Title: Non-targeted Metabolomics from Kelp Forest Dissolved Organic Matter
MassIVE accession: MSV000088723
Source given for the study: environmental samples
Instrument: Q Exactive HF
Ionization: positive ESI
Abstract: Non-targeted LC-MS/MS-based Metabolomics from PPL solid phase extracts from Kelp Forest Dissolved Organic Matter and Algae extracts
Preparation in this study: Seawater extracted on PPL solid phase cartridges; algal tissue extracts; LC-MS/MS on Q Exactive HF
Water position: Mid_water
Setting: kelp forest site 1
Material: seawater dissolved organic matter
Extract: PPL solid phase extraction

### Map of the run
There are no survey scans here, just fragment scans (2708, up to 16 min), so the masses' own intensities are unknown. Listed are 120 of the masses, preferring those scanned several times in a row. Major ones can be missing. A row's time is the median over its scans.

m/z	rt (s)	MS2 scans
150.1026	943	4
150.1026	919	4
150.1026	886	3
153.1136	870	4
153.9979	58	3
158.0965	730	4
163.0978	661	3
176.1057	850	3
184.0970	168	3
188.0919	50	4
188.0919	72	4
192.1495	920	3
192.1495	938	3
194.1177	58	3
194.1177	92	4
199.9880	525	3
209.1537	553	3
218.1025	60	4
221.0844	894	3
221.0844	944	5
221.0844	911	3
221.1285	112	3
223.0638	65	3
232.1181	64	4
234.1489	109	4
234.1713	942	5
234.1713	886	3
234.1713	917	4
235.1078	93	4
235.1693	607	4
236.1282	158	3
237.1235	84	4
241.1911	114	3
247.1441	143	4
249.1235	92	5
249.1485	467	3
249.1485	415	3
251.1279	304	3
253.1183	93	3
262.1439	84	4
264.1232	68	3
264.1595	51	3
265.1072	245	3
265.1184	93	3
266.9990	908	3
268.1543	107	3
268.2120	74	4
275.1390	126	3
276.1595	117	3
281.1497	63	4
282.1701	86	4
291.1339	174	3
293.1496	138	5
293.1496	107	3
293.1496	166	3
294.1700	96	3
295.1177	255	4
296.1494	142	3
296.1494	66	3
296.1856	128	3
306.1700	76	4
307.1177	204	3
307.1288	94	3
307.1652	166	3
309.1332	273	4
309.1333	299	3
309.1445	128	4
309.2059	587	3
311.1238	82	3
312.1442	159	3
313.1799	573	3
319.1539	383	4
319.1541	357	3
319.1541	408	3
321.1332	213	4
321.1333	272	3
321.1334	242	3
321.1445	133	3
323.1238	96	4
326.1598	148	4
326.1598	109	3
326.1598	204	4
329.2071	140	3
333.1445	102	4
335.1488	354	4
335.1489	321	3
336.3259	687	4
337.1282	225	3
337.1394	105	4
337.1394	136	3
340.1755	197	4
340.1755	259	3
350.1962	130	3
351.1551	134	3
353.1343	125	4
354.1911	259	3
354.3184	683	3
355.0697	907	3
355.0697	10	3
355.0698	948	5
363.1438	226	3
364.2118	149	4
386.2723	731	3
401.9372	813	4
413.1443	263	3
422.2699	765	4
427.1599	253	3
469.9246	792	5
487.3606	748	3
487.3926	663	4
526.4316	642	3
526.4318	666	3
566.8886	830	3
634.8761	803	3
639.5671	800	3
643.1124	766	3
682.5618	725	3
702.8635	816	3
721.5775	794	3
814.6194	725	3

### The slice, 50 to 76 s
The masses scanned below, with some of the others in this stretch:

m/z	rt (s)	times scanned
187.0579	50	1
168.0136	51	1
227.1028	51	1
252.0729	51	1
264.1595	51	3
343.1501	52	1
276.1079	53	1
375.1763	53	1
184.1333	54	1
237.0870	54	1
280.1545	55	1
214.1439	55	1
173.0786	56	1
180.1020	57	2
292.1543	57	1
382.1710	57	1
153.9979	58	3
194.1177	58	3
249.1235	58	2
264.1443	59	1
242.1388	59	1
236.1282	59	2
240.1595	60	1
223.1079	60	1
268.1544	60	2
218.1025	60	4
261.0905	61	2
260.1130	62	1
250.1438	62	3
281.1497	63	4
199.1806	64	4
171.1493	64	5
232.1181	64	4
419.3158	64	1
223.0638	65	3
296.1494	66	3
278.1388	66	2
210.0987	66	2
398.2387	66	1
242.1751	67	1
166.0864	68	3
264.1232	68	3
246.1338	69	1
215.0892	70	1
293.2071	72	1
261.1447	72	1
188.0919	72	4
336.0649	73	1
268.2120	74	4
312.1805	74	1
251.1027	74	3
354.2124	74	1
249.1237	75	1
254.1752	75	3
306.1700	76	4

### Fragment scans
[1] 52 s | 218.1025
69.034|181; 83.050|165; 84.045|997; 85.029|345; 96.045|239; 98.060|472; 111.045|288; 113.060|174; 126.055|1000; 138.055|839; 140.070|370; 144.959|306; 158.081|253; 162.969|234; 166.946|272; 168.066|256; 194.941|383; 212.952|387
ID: The ion is C9H16NO5+. Confidence 0.93.
Assigned peaks:
- 168.066 = C8H10NO3+
- 158.081 = C7H12NO3+
- 140.070 = C7H10NO2+
- 138.055 = C7H8NO2+
- 126.055 = C6H8NO2+
- 113.060 = C6H9O2+
- 111.045 = C6H7O2+
- 98.060 = C5H8NO+
- 96.045 = C5H6NO+
- 85.029 = C4H5O2+
- 84.045 = C4H6NO+
- 83.050 = C5H7O+
- 69.034 = C4H5O+
Possible structures (probability):
- COC1C(O)C(CO)OC(O)C1NC(C)=O as [M+H-H2O]+, p=0.07
- COCC1OC(O)C(NC(C)=O)C(O)C1O as [M+H-H2O]+, p=0.05
- COC1C(CO)OC(O)C(NC(C)=O)C1O as [M+H-H2O]+, p=0.04
- COC1C2COC(O2)C(NC(C)=O)C1O as [M+H]+, p=0.03
- not listed, p=0.81

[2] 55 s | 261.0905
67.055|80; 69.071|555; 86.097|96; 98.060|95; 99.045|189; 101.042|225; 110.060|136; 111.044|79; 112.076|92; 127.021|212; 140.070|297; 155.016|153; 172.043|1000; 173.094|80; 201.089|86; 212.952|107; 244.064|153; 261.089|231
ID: Ion formula probably C10H17N2O4S+. Confidence 0.51.
Assigned peaks:
- 261.089 = C10H17N2O4S+ precursor
- 244.064 = C10H14NO4S+
- 172.043 = C7H10NO2S+
- 155.016 = C7H7O2S+
- 140.070 = C7H10NO2+
- 127.021 = C6H7OS+
- 112.076 = C6H10NO+
- 111.044 = C6H7O2+
- 110.060 = C6H8NO+
- 101.042 = C5H9S+
- 99.045 = C5H7O2+
- 98.060 = C5H8NO+
- 86.097 = C5H12N+
- 69.071 = C5H9+
- 67.055 = C5H7+

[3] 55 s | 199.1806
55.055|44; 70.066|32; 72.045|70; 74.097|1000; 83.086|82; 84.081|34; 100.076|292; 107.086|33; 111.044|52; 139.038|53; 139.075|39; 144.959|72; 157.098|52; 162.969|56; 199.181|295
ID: Ion C11H23N2O+, likely [M+H]+ of C11H22N2O; structure open. Confidence 0.91. Class: Organic carbonic acids and derivatives.
Assigned peaks:
- 199.181 = C11H23N2O+ precursor
- 100.076 = C5H10NO+
- 83.086 = C6H11+
- 74.097 = C4H12N+
- 72.045 = C3H6NO+
- 55.055 = C4H7+
Possible structures for C11H22N2O [M+H]+ (probability):
- 3-cyclohexyl-1,1-diethylurea, CCN(CC)C(=O)NC1CCCCC1, p=0.20
- not listed, p=0.80

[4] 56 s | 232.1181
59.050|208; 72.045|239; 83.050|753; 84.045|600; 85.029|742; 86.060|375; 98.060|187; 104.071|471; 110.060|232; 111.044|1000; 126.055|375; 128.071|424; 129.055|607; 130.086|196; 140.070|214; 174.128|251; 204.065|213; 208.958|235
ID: The ion is C10H18NO5+. Confidence 1.00.
Assigned peaks:
- 140.070 = C7H10NO2+
- 130.086 = C6H12NO2+
- 129.055 = C6H9O3+
- 128.071 = C6H10NO2+
- 126.055 = C6H8NO2+
- 111.044 = C6H7O2+
- 110.060 = C6H8NO+
- 104.071 = C4H10NO2+
- 98.060 = C5H8NO+
- 86.060 = C4H8NO+
- 85.029 = C4H5O2+
- 84.045 = C4H6NO+
- 83.050 = C5H7O+
- 72.045 = C3H6NO+
- 59.050 = C3H7O+

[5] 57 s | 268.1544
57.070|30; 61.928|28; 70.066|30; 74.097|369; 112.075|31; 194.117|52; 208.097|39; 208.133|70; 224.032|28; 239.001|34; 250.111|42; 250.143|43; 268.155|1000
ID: The ion is C14H22NO4+. Confidence 0.99.
Assigned peaks:
- 268.155 = C14H22NO4+ precursor
- 208.133 = C12H18NO2+
- 208.097 = C11H14NO3+
- 194.117 = C11H16NO2+
- 112.075 = C6H10NO+
- 74.097 = C4H12N+
- 70.066 = C4H8N+
- 57.070 = C4H9+

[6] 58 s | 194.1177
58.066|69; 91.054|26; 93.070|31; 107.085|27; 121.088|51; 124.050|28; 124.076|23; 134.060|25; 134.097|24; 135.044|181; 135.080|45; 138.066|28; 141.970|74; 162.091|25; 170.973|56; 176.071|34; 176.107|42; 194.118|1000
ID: The ion is C11H16NO2+. Confidence 0.98.
Assigned peaks:
- 194.118 = C11H16NO2+ precursor
- 176.107 = C11H14NO+
- 162.091 = C10H12NO+
- 135.080 = C9H11O+
- 135.044 = C8H7O2+
- 134.097 = C9H12N+
- 134.060 = C8H8NO+
- 124.076 = C7H10NO+
- 121.088 = C8H11N+•
- 107.085 = C8H11+
- 93.070 = C7H9+
- 91.054 = C7H7+
- 58.066 = C3H8N+

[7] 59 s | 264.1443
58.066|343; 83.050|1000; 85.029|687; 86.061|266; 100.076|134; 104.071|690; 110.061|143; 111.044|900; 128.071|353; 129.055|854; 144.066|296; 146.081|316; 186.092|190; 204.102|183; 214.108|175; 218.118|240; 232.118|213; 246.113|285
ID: The ion is C11H22NO6+. Confidence 0.97.
Assigned peaks:
- 232.118 = C10H18NO5+
- 214.108 = C10H16NO4+
- 146.081 = C6H12NO3+
- 144.066 = C6H10NO3+
- 129.055 = C6H9O3+
- 128.071 = C6H10NO2+
- 111.044 = C6H7O2+
- 110.061 = C6H8NO+
- 104.071 = C4H10NO2+
- 100.076 = C5H10NO+
- 86.061 = C4H8NO+
- 85.029 = C4H5O2+
- 83.050 = C5H7O+
- 58.066 = C3H8N+

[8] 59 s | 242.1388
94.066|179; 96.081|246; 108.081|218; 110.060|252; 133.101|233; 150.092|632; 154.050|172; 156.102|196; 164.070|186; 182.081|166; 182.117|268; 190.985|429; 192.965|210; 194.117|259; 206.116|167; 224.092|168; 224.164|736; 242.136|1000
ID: Ion formula probably C12H20NO4+. Confidence 0.80.
Assigned peaks:
- 242.136 = C12H20NO4+ precursor
- 194.117 = C11H16NO2+
- 182.117 = C10H16NO2+
- 182.081 = C9H12NO3+
- 164.070 = C9H10NO2+
- 156.102 = C8H14NO2+
- 154.050 = C7H8NO3+
- 150.092 = C9H12NO+
- 133.101 = C10H13+
- 110.060 = C6H8NO+
- 108.081 = C7H10N+
- 96.081 = C6H10N+
- 94.066 = C6H8N+

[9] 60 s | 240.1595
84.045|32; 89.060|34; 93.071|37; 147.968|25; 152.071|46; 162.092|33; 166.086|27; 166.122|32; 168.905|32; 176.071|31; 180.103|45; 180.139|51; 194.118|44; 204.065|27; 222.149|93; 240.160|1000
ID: [M+H]+ of C13H21NO3; best candidate, uncertain: isoetharine, CCC(NC(C)C)C(O)c1ccc(O)c(O)c1. Confidence 0.50. Class: Carboxylic acids and derivatives.
Assigned peaks:
- 240.160 = C13H22NO3+ precursor
- 222.149 = C13H20NO2+
- 194.118 = C11H16NO2+
- 180.139 = C11H18NO+
- 180.103 = C10H14NO2+
- 166.122 = C10H16NO+
- 166.086 = C9H12NO2+
- 162.092 = C10H12NO+
- 152.071 = C8H10NO2+
- 93.071 = C7H9+
- 84.045 = C4H6NO+
Possible structures for C13H21NO3 [M+H]+ (probability):
- isoetharine, CCC(NC(C)C)C(O)c1ccc(O)c(O)c1, p=0.50
- [(E)-oct-2-enyl] (2S)-5-oxopyrrolidine-2-carboxylate, CCCCCC=CCOC(=O)C1CCC(=O)N1, p=0.03
- 2-(hept-6-ynoylamino)-4-methylpentanoic acid, C#CCCCCC(=O)NC(CC(C)C)C(=O)O, p=0.03
- not listed, p=0.44

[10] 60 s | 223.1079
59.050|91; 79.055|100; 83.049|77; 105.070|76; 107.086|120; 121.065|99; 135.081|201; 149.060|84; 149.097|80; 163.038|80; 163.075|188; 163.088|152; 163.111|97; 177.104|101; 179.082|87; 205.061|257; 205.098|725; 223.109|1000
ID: Ion C11H15N2O3+, likely [M+H]+ of C11H14N2O3; structure open. Confidence 0.71.
Assigned peaks:
- 223.109 = C11H15N2O3+ precursor
- 205.098 = C11H13N2O2+
- 179.082 = C9H11N2O2+
- 163.088 = C9H11N2O+
- 163.075 = C10H11O2+
- 163.038 = C9H7O3+
- 149.097 = C10H13O+
- 149.060 = C9H9O2+
- 135.081 = C9H11O+
- 121.065 = C8H9O+
- 107.086 = C8H11+
- 105.070 = C8H9+
- 83.049 = C5H7O+
- 79.055 = C6H7+
- 59.050 = C3H7O+

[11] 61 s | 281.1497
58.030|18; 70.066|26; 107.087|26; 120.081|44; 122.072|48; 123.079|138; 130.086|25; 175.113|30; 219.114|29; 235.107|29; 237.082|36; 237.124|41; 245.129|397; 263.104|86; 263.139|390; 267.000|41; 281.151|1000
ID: The ion is C14H21N2O4+. Confidence 1.00.
Assigned peaks:
- 281.151 = C14H21N2O4+ precursor
- 263.139 = C14H19N2O3+
- 245.129 = C14H17N2O2+
- 237.124 = C12H17N2O3+
- 219.114 = C12H15N2O2+
- 175.113 = C12H15O+
- 130.086 = C6H12NO2+
- 120.081 = C8H10N+
- 107.087 = C8H11+
- 70.066 = C4H8N+

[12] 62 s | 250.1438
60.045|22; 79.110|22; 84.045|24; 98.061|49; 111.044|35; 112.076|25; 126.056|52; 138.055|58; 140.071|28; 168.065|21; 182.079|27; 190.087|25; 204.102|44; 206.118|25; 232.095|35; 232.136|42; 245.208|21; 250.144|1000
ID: The ion is C14H20NO3+. Confidence 0.95.
Assigned peaks:
- 250.144 = C14H20NO3+ precursor
- 206.118 = C12H16NO2+
- 204.102 = C12H14NO2+
- 190.087 = C11H12NO2+
- 140.071 = C7H10NO2+
- 138.055 = C7H8NO2+
- 126.056 = C6H8NO2+
- 112.076 = C6H10NO+
- 111.044 = C6H7O2+
- 98.061 = C5H8NO+
- 84.045 = C4H6NO+
- 60.045 = C2H6NO+

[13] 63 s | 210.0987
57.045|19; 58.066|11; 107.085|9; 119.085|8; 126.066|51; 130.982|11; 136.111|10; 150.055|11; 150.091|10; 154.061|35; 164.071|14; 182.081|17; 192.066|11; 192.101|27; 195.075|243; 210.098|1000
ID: Ion C8H12N5O2+, likely [M+H]+ of C8H11N5O2; structure open. Confidence 0.94. Class: Imidazopyrimidines.
Assigned peaks:
- 210.098 = C8H12N5O2+ precursor
- 195.075 = C7H9N5O2+•
- 154.061 = C6H8N3O2+
- 126.066 = C5H8N3O+
- 58.066 = C3H8N+
- 57.045 = C2H5N2+
Possible structures for C8H11N5O2 [M+H]+ (probability):
- 8-hydroxy-6-imino-1,3,9-trimethylpurin-2-one, Cn1c(=N)c2nc(O)n(C)c2n(C)c1=O, p=0.08
- 2-amino-6-methoxy-7,9-dimethylpurin-8-one, COc1nc(N)nc2c1n(C)c(=O)n2C, p=0.06
- 8-Aminocaffeine, Cn1c(=O)c2c(nc(N)n2C)n(C)c1=O, p=0.04
- Cn1c(=O)c2c(nc(O)n2C)n(C)c1=N (in silico), p=0.03
- not listed, p=0.79

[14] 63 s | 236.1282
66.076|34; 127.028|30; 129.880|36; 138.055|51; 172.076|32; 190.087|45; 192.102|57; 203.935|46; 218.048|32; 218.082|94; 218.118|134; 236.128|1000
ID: The ion is C13H18NO3+. Confidence 0.92.
Assigned peaks:
- 236.128 = C13H18NO3+ precursor
- 218.118 = C13H16NO2+
- 192.102 = C11H14NO2+
- 190.087 = C11H12NO2+
- 172.076 = C11H10NO+
- 138.055 = C7H8NO2+

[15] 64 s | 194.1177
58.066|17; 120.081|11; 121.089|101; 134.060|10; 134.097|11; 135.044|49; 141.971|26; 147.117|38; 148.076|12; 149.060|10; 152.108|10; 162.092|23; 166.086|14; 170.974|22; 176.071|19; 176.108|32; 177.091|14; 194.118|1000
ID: The ion is C11H16NO2+. Confidence 1.00.
Assigned peaks:
- 194.118 = C11H16NO2+ precursor
- 177.091 = C11H13O2+
- 176.108 = C11H14NO+
- 166.086 = C9H12NO2+
- 162.092 = C10H12NO+
- 152.108 = C9H14NO+
- 149.060 = C9H9O2+
- 148.076 = C9H10NO+
- 135.044 = C8H7O2+
- 134.097 = C9H12N+
- 134.060 = C8H8NO+
- 121.089 = C8H11N+•
- 120.081 = C8H10N+
- 58.066 = C3H8N+

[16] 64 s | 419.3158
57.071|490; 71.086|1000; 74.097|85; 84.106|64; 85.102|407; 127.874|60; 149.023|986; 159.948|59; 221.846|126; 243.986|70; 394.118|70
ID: Ion C26H43O4+, likely [M+H]+ of C26H42O4; structure open. Confidence 0.96. Class: Benzene and substituted derivatives.
Assigned peaks:
- 149.023 = C8H5O3+
- 85.102 = C6H13+
- 71.086 = C5H11+
- 57.071 = C4H9+

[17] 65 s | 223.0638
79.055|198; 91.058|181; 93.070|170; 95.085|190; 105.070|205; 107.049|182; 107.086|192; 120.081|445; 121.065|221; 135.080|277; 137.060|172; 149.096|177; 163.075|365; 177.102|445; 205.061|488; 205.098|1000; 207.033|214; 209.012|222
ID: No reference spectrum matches. Formula: undetermined. Low-mass fragments fit 121.065 C8H9O+, 120.081 C8H10N+, 107.086 C8H11+, 107.049 C7H7O+, 105.070 C8H9+, 95.085 C7H11+, 93.070 C7H9+, 79.055 C6H7+.

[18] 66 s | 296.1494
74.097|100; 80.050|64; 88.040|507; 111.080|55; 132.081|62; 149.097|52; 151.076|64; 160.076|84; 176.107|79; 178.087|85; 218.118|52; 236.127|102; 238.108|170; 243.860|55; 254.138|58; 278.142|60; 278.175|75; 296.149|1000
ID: The ion is C15H22NO5+. Confidence 0.98.
Assigned peaks:
- 296.149 = C15H22NO5+ precursor
- 254.138 = C13H20NO4+
- 238.108 = C12H16NO4+
- 218.118 = C13H16NO2+
- 178.087 = C10H12NO2+
- 176.107 = C11H14NO+
- 160.076 = C10H10NO+
- 151.076 = C9H11O2+
- 149.097 = C10H13O+
- 132.081 = C9H10N+
- 111.080 = C7H11O+
- 88.040 = C3H6NO2+
- 80.050 = C5H6N+
- 74.097 = C4H12N+

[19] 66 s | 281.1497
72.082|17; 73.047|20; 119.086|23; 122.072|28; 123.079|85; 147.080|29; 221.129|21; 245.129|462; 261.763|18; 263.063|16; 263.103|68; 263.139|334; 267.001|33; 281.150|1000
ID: The ion is C14H21N2O4+. Confidence 1.00.
Assigned peaks:
- 281.150 = C14H21N2O4+ precursor
- 263.139 = C14H19N2O3+
- 245.129 = C14H17N2O2+
- 221.129 = C12H17N2O2+
- 147.080 = C10H11O+
- 119.086 = C9H11+

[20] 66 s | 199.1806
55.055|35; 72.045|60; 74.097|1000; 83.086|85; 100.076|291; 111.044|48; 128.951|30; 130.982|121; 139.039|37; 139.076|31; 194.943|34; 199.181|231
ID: Ion C11H23N2O+, likely [M+H]+ of C11H22N2O; structure open. Confidence 0.92. Class: Organic carbonic acids and derivatives.
Assigned peaks:
- 199.181 = C11H23N2O+ precursor
- 100.076 = C5H10NO+
- 83.086 = C6H11+
- 74.097 = C4H12N+
- 72.045 = C3H6NO+
Possible structures for C11H22N2O [M+H]+ (probability):
- 3-cyclohexyl-1,1-diethylurea, CCN(CC)C(=O)NC1CCCCC1, p=0.20
- not listed, p=0.80

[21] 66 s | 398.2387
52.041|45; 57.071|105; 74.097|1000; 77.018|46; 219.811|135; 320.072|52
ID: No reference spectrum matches. Formula candidates: C17H36NO9+, score 0.28. Low-mass fragments fit 74.097 C4H12N+.

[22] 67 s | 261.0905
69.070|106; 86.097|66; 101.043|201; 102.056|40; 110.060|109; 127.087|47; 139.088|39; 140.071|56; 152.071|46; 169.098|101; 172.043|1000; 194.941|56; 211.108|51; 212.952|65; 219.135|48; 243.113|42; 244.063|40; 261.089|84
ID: The ion is C10H17N2O4S+. Confidence 0.91.
Assigned peaks:
- 261.089 = C10H17N2O4S+ precursor
- 211.108 = C10H15N2O3+
- 172.043 = C7H10NO2S+
- 169.098 = C8H13N2O2+
- 152.071 = C8H10NO2+
- 140.071 = C7H10NO2+
- 127.087 = C6H11N2O+
- 110.060 = C6H8NO+
- 102.056 = C4H8NO2+
- 101.043 = C5H9S+
- 86.097 = C5H12N+
- 69.070 = C5H9+

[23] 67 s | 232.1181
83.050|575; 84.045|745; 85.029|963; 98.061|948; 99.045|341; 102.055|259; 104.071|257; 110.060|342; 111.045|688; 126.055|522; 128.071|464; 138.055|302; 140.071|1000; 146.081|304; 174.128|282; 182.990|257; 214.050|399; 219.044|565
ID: The ion is C10H18NO5+. Confidence 0.97.
Assigned peaks:
- 146.081 = C6H12NO3+
- 140.071 = C7H10NO2+
- 138.055 = C7H8NO2+
- 128.071 = C6H10NO2+
- 126.055 = C6H8NO2+
- 111.045 = C6H7O2+
- 110.060 = C6H8NO+
- 104.071 = C4H10NO2+
- 102.055 = C4H8NO2+
- 99.045 = C5H7O2+
- 98.061 = C5H8NO+
- 85.029 = C4H5O2+
- 84.045 = C4H6NO+
- 83.050 = C5H7O+
Possible structures for C10H19NO6 [M+H-H2O]+ (probability):
- 3-hydroxy-N-(2,3,5-trihydroxy-6-methyloxan-4-yl)butanamide, CC(O)CC(=O)NC1C(O)C(C)OC(O)C1O, p=0.08
- 3-hydroxy-N-(2,4,5-trihydroxy-6-methyloxan-3-yl)butanamide, CC(O)CC(=O)NC1C(O)OC(C)C(O)C1O, p=0.04
- not listed, p=0.88

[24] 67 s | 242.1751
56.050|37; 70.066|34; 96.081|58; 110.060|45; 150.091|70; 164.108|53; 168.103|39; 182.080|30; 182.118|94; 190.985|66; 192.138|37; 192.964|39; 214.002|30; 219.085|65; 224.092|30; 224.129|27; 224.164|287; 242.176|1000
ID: Ion C13H24NO3+, likely [M+H]+ of C13H23NO3; structure open. Confidence 0.76.
Assigned peaks:
- 242.176 = C13H24NO3+ precursor
- 224.164 = C13H22NO2+
- 182.118 = C10H16NO2+
- 168.103 = C9H14NO2+
- 164.108 = C10H14NO+
- 110.060 = C6H8NO+
- 96.081 = C6H10N+
- 70.066 = C4H8N+
- 56.050 = C3H6N+

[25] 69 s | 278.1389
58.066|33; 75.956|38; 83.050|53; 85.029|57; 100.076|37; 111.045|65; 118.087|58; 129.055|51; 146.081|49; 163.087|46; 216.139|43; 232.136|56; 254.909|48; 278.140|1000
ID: Ion formula probably C15H20NO4+. Confidence 0.86.
Assigned peaks:
- 278.140 = C15H20NO4+ precursor
- 216.139 = C14H18NO+
- 146.081 = C6H12NO3+
- 129.055 = C6H9O3+
- 118.087 = C5H12NO2+
- 111.045 = C6H7O2+
- 100.076 = C5H10NO+
- 85.029 = C4H5O2+
- 83.050 = C5H7O+
- 58.066 = C3H8N+

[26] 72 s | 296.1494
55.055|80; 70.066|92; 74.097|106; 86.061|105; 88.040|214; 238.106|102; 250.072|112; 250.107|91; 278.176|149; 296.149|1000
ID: Ion C15H22NO5+, likely [M+H]+ of C15H21NO5; structure open. A better scan would help confirm this. Confidence 0.70.
Assigned peaks:
- 296.149 = C15H22NO5+ precursor
- 250.107 = C13H16NO4+
- 88.040 = C3H6NO2+
- 86.061 = C4H8NO+
- 74.097 = C4H12N+
- 70.066 = C4H8N+
- 55.055 = C4H7+

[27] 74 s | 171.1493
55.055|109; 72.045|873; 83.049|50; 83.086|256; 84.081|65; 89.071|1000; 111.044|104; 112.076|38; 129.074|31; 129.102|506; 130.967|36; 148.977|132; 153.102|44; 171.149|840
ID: [M+H]+ of C9H18N2O; best candidate, uncertain: 3-Cyclohexyl-1,1-dimethylurea, CN(C)C(=O)NC1CCCCC1. Confidence 0.62.
Assigned peaks:
- 171.149 = C9H19N2O+ precursor
- 129.102 = C6H13N2O+
- 89.071 = C3H9N2O+
- 84.081 = C5H10N+
- 83.086 = C6H11+
- 83.049 = C5H7O+
- 72.045 = C3H6NO+
- 55.055 = C4H7+
Possible structures for C9H18N2O [M+H]+ (probability):
- 3-Cyclohexyl-1,1-dimethylurea, CN(C)C(=O)NC1CCCCC1, p=0.62
- not listed, p=0.38

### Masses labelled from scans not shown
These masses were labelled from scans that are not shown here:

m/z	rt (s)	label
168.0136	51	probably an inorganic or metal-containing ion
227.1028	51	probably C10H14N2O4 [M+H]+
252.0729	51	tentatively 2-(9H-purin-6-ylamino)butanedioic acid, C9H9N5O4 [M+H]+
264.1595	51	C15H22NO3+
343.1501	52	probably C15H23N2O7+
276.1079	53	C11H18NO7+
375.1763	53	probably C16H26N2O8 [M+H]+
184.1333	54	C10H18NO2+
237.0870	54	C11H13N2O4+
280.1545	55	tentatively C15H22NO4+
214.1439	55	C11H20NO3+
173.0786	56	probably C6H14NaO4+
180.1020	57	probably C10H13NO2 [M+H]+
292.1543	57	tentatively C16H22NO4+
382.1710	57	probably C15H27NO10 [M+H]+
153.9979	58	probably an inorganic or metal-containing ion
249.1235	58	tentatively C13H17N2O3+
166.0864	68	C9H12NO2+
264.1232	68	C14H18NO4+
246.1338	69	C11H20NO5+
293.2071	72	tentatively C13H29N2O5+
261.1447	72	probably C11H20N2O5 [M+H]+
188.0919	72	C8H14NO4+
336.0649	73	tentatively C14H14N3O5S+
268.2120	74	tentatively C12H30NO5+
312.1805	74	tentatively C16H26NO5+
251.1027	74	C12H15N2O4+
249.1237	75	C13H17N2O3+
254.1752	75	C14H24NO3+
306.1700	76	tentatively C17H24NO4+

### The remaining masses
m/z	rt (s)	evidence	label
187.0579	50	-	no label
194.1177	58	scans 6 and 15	C11H16NO2+
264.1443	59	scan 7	C11H22NO6+
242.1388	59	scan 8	tentatively C12H20NO4+
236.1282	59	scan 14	C13H18NO3+
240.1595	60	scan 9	tentatively isoetharine, C13H21NO3 [M+H]+
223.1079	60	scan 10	probably C11H14N2O3 [M+H]+
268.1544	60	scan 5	C14H22NO4+
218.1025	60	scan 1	C9H16NO5+
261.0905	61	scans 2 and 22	tentatively C10H17N2O4S+
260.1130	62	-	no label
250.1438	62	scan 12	C14H20NO3+
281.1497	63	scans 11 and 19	C14H21N2O4+
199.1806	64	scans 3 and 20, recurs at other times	probably C11H22N2O [M+H]+ (perhaps background, or a peak's tail)
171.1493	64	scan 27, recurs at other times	tentatively 3-Cyclohexyl-1,1-dimethylurea, C9H18N2O [M+H]+ (perhaps background, or a peak's tail)
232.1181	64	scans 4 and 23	C10H18NO5+
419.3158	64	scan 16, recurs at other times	probably C26H42O4 [M+H]+ (perhaps background, or a peak's tail)
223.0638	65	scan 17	no label
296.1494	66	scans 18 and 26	probably C15H21NO5 [M+H]+
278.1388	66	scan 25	tentatively C15H20NO4+
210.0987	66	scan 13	probably C8H11N5O2 [M+H]+
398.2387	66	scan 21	no label
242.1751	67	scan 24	probably C13H23NO3 [M+H]+
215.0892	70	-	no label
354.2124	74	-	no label